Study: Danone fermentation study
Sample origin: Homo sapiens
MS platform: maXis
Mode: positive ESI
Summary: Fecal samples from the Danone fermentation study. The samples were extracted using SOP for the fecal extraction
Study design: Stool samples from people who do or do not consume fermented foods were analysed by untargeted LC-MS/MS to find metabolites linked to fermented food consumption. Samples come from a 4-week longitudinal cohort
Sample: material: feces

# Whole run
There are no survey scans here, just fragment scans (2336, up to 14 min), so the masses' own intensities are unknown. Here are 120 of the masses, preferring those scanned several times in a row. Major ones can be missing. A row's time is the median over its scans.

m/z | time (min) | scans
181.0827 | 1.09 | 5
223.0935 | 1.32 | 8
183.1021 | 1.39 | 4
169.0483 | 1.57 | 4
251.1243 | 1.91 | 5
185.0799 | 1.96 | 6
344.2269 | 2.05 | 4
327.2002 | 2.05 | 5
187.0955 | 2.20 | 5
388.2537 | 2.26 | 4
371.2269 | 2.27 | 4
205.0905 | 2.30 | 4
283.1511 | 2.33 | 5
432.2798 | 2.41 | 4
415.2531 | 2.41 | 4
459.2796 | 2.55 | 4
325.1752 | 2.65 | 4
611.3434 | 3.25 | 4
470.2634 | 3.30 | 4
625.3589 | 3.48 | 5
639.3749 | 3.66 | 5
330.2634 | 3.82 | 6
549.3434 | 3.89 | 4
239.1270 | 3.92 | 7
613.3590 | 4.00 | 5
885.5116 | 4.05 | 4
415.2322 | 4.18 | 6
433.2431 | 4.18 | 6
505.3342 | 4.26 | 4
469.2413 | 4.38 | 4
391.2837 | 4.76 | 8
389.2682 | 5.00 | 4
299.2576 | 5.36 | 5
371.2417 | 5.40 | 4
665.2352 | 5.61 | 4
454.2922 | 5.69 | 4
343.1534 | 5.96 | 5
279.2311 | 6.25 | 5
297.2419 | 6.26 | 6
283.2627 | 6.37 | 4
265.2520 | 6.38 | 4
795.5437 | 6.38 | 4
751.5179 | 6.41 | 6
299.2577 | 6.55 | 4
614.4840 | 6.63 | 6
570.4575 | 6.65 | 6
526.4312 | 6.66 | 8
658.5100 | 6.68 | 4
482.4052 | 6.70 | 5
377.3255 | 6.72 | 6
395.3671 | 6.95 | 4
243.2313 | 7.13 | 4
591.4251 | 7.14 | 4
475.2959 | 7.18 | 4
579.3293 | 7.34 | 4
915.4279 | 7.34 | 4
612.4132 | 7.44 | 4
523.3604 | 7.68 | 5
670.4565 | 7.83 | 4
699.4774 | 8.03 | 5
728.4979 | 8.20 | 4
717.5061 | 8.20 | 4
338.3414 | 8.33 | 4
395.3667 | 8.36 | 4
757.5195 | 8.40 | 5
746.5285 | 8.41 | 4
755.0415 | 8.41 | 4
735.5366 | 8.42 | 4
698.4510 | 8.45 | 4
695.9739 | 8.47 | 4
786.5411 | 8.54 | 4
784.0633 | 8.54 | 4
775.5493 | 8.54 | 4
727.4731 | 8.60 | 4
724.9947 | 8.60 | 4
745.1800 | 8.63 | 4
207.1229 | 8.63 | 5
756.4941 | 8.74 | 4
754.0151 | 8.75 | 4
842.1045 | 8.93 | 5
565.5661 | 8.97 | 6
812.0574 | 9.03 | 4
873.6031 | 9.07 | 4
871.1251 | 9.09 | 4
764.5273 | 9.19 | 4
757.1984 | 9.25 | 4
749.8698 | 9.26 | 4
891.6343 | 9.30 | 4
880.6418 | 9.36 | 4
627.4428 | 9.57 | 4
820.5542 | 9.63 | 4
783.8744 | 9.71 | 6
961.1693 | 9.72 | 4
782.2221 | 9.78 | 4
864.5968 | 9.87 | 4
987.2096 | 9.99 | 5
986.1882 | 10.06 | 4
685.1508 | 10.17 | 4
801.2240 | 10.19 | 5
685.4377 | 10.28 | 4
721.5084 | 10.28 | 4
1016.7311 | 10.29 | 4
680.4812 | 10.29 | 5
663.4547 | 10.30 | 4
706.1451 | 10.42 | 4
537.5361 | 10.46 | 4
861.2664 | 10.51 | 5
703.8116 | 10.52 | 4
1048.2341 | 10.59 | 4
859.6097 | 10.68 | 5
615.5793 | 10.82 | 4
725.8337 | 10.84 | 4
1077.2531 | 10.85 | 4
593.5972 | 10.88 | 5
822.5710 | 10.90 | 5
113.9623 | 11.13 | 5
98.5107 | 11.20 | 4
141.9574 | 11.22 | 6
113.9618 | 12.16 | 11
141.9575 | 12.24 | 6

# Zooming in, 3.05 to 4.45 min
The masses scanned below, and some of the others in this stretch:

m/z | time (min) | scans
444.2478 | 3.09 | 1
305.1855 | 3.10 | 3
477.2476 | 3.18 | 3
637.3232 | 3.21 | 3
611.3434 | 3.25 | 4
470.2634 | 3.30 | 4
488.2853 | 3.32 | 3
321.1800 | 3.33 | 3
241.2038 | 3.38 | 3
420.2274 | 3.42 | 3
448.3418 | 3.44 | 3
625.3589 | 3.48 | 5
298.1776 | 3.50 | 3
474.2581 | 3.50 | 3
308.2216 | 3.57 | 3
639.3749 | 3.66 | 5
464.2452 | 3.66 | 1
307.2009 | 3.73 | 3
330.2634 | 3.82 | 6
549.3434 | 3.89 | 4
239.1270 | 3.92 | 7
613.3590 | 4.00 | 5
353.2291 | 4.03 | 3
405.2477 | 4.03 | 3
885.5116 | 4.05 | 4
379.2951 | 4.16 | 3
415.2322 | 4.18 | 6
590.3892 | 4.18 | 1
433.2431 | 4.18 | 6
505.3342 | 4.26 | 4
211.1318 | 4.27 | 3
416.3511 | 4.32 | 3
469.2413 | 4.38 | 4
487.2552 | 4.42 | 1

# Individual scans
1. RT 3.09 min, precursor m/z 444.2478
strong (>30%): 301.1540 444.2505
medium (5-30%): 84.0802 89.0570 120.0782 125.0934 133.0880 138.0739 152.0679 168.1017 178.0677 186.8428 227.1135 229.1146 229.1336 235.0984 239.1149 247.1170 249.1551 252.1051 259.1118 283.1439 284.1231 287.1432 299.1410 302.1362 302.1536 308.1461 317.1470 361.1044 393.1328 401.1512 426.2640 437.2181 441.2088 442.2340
Low-mass fragments fit 168.1017 C9H14NO2+, 84.0802 C5H10N+. Possible markers: 84.0802 (lysine or pipecolate immonium). No formula scored well. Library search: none.

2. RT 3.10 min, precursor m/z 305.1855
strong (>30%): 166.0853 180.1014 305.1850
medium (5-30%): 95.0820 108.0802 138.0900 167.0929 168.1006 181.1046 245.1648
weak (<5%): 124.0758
Ion formula C17H25N2O3+; adduct and structure open. (p = 0.98).
Peak assignments:
m/z 108.0802 C7H10N+
m/z 124.0758 C7H10NO+
m/z 138.0900 C8H12NO+
m/z 166.0853 C9H12NO2+
m/z 168.1006 C9H14NO2+
m/z 180.1014 C10H14NO2+
m/z 305.1850 C17H25N2O3+ (precursor)

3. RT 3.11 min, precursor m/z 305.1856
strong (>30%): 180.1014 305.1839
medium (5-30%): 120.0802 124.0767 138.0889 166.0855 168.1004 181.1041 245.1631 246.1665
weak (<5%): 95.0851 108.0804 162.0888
Ion formula C17H25N2O3+; adduct and structure open. (p = 0.98).
Peak assignments:
m/z 95.0851 C7H11+
m/z 108.0804 C7H10N+
m/z 120.0802 C8H10N+
m/z 166.0855 C9H12NO2+
m/z 168.1004 C9H14NO2+
m/z 180.1014 C10H14NO2+
m/z 245.1631 C15H21N2O+ loss of C2H4O2
m/z 305.1839 C17H25N2O3+ (precursor)

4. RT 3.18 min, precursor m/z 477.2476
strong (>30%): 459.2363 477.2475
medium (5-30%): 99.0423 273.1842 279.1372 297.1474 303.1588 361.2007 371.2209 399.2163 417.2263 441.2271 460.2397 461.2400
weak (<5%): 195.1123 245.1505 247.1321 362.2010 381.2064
Ion C26H37O8+, likely [M+H]+ of C26H36O8; structure open. (p = 0.91).
Peak assignments:
m/z 247.1321 C15H19O3+
m/z 273.1842 C18H25O2+
m/z 297.1474 C19H21O3+
m/z 303.1588 C18H23O4+
m/z 361.2007 C21H29O5+
m/z 371.2209 C23H31O4+
m/z 399.2163 C24H31O5+ loss of C2H6O3
m/z 417.2263 C24H33O6+ loss of C2H4O2
m/z 459.2363 C26H35O7+ loss of H2O
m/z 477.2475 C26H37O8+ (precursor)

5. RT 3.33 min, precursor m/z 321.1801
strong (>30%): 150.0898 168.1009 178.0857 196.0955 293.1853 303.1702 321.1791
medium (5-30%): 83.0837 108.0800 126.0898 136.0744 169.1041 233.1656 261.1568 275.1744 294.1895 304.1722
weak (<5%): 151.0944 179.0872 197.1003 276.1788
Ion C17H25N2O4+, likely [M+H]+ of C17H24N2O4; structure open. (p = 0.91).
Peak assignments:
m/z 108.0800 C7H10N+
m/z 126.0898 C7H12NO+
m/z 136.0744 C8H10NO+
m/z 150.0898 C9H12NO+
m/z 168.1009 C9H14NO2+
m/z 178.0857 C10H12NO2+
m/z 196.0955 C10H14NO3+
m/z 261.1568 C15H21N2O2+ loss of C2H4O2
m/z 275.1744 C16H23N2O2+ loss of CH2O2
m/z 293.1853 C16H25N2O3+ loss of CO
m/z 303.1702 C17H23N2O3+ loss of H2O
m/z 321.1791 C17H25N2O4+ (precursor)

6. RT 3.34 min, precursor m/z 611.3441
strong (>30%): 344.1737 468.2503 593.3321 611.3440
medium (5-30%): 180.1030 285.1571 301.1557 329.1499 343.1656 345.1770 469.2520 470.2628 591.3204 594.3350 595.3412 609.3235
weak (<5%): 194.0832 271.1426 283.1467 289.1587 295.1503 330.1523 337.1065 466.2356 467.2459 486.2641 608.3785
Ion C33H47N4O7+, likely [M+H]+ of C33H46N4O7; structure open. (p = 0.96). Class: Tetrapyrroles and derivatives.
Peak assignments:
m/z 271.1426 C16H19N2O2+
m/z 285.1571 C17H21N2O2+
m/z 301.1557 C22H21O+
m/z 330.1523 C15H24NO7+
m/z 337.1065 C20H17O5+
m/z 344.1737 C22H22N3O+
m/z 466.2356 C31H32NO3+
m/z 467.2459 C22H35N4O7+
m/z 468.2503 C31H34NO3+
m/z 470.2628 C26H36N3O5+
m/z 593.3321 C33H45N4O6+ loss of H2O
m/z 611.3440 C33H47N4O7+ (precursor)
Candidates for C33H46N4O7 [M+H]+, with the chance of each:
CCC1C(C=C2NC(Cc3[nH]c(CC4NC(=O)C(C(C)O)=C4C)c(C)c3CCC(=O)O)=C(CCC(=O)O)C2C)NC(=O)C1C, p=0.06
CC=C1C(O)NC(Cc2[nH]c(C=c3[nH]c(=C(O)C4NC(=O)C(C)C4CC)c(C)c3CCC(=O)O)c(CCC(=O)O)c2C)C1C, p=0.06
not listed, p=0.88

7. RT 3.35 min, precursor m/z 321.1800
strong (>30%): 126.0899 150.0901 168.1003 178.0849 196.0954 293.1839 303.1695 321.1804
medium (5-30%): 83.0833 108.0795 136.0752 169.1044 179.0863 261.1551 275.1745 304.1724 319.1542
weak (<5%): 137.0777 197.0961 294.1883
Ion C17H25N2O4+, likely [M+H]+ of C17H24N2O4; structure open. (p = 0.90).
Peak assignments:
m/z 108.0795 C7H10N+
m/z 126.0899 C7H12NO+
m/z 136.0752 C8H10NO+
m/z 150.0901 C9H12NO+
m/z 168.1003 C9H14NO2+
m/z 178.0849 C10H12NO2+
m/z 196.0954 C10H14NO3+
m/z 275.1745 C16H23N2O2+ loss of CH2O2
m/z 293.1839 C16H25N2O3+ loss of CO
m/z 303.1695 C17H23N2O3+ loss of H2O
m/z 321.1804 C17H25N2O4+ (precursor)

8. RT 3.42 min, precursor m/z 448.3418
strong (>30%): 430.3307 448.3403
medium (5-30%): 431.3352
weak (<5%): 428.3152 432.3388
Ion formula C27H46NO4+; adduct and structure open. (p = 1.00).
Peak assignments:
m/z 430.3307 C27H44NO3+ loss of H2O
m/z 448.3403 C27H46NO4+ (precursor)

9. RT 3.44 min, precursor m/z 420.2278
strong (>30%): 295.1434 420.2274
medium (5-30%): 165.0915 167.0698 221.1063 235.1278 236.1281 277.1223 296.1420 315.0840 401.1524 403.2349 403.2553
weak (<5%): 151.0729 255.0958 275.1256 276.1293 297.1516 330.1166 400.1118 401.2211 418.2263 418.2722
Ion C25H30N3O3+, likely [M+H]+ of C25H29N3O3; structure open. (p = 0.90).
Peak assignments:
m/z 167.0698 C9H11O3+
m/z 221.1063 C15H13N2+
m/z 236.1281 C16H16N2+•
m/z 295.1434 C18H19N2O2+
m/z 296.1420 C22H18N+
m/z 420.2274 C25H30N3O3+ (precursor)

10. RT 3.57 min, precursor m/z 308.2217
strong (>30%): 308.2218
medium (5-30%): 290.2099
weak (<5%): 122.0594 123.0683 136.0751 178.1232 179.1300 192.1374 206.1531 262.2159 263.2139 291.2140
Ion C18H30NO3+, likely [M+H]+ of C18H29NO3; structure open. (p = 0.99). Class: Pyridines and derivatives.
Peak assignments:
m/z 122.0594 C7H8NO+
m/z 136.0751 C8H10NO+
m/z 179.1300 C11H17NO+•
m/z 192.1374 C12H18NO+
m/z 206.1531 C13H20NO+
m/z 262.2159 C17H28NO+ loss of CH2O2
m/z 290.2099 C18H28NO2+ loss of H2O
m/z 308.2218 C18H30NO3+ (precursor)

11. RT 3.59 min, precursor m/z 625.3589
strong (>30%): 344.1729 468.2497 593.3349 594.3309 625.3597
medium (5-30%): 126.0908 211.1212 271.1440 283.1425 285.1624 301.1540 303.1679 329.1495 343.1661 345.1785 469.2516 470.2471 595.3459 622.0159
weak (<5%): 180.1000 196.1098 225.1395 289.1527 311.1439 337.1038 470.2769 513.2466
Ion C34H49N4O7+, likely [M+H]+ of C34H48N4O7; structure open. (p = 0.90). Class: Tetrapyrroles and derivatives.
Peak assignments:
m/z 126.0908 C7H12NO+
m/z 180.1000 C10H14NO2+
m/z 196.1098 C14H14N+
m/z 211.1212 C14H15N2+
m/z 283.1425 C17H19N2O2+
m/z 289.1527 C16H21N2O3+
m/z 301.1540 C17H21N2O3+
m/z 303.1679 C17H23N2O3+
m/z 337.1038 C20H17O5+
m/z 343.1661 C24H23O2+
m/z 344.1729 C22H22N3O+
m/z 468.2497 C31H34NO3+
m/z 595.3459 C33H47N4O6+ loss of CH2O
m/z 625.3597 C34H49N4O7+ (precursor)

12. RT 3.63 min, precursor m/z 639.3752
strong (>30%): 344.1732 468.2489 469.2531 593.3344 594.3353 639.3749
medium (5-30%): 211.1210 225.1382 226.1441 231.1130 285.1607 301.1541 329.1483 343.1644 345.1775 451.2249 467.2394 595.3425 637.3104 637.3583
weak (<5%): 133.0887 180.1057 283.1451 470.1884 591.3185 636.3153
Ion C35H51N4O7+, likely [M+H]+ of C35H50N4O7; structure open. (p = 0.90).
Peak assignments:
m/z 211.1210 C14H15N2+
m/z 225.1382 C15H17N2+
m/z 283.1451 C22H19+
m/z 285.1607 C22H21+
m/z 301.1541 C17H21N2O3+
m/z 329.1483 C18H21N2O4+
m/z 343.1644 C19H23N2O4+
m/z 344.1732 C22H22N3O+
m/z 467.2394 C28H35O6+
m/z 468.2489 C26H34N3O5+
m/z 470.1884 C24H28N3O7+
m/z 595.3425 C33H47N4O6+ loss of C2H4O
m/z 639.3749 C35H51N4O7+ (precursor)

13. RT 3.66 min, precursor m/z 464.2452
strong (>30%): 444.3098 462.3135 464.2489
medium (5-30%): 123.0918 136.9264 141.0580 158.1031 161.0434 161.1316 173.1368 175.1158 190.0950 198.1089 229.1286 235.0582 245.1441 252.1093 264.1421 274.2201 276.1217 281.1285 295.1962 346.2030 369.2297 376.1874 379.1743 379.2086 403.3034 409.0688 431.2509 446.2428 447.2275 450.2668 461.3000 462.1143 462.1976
Low-mass fragments fit 161.1316 C12H17+, 123.0918 C7H11N2+. No formula scored well. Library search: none.

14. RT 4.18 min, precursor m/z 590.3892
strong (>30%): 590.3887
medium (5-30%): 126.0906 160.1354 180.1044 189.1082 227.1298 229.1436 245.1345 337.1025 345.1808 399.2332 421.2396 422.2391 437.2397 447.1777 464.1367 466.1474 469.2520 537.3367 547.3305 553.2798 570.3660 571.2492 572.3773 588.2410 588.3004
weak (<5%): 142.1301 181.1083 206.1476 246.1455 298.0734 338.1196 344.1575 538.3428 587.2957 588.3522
Neutral losses: H2O to 572.3773. Low-mass fragments fit 126.0906 C7H12NO+. No formula scored well. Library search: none.

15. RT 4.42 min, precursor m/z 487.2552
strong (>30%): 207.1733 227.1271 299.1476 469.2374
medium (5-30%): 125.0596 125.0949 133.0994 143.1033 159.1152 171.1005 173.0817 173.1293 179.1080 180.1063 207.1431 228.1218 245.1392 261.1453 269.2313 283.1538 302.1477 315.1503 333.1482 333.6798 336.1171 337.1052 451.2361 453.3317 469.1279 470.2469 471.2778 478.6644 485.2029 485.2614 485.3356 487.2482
Low-mass fragments fit 159.1152 C12H15+, 133.0994 C10H13+, 125.0596 C7H9O2+. No formula scored well. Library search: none.

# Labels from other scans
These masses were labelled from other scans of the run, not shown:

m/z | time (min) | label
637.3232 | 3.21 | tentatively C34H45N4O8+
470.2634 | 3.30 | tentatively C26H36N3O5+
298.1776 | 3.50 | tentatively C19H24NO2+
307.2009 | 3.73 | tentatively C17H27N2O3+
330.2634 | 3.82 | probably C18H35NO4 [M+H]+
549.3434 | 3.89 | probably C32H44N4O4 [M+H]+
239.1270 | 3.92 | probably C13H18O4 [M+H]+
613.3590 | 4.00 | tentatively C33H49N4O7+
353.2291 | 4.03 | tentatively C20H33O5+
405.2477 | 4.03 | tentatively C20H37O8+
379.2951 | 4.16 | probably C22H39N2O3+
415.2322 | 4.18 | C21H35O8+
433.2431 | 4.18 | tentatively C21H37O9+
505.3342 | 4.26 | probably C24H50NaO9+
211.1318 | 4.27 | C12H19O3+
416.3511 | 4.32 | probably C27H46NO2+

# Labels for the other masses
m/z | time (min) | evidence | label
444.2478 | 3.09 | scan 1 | unknown
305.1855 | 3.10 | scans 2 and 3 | C17H25N2O3+
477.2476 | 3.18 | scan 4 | probably C26H36O8 [M+H]+
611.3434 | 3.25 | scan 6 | probably C33H46N4O7 [M+H]+
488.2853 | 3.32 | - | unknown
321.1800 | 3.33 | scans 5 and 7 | probably C17H24N2O4 [M+H]+
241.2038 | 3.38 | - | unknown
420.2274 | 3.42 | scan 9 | probably C25H29N3O3 [M+H]+
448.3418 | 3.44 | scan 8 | C27H46NO4+
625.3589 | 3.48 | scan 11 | probably C34H48N4O7 [M+H]+
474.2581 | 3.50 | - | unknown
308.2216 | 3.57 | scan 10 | probably C18H29NO3 [M+H]+
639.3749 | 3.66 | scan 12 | probably C35H50N4O7 [M+H]+
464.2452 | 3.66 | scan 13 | unknown
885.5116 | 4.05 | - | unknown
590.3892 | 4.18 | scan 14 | unknown
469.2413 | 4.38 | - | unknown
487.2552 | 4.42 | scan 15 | unknown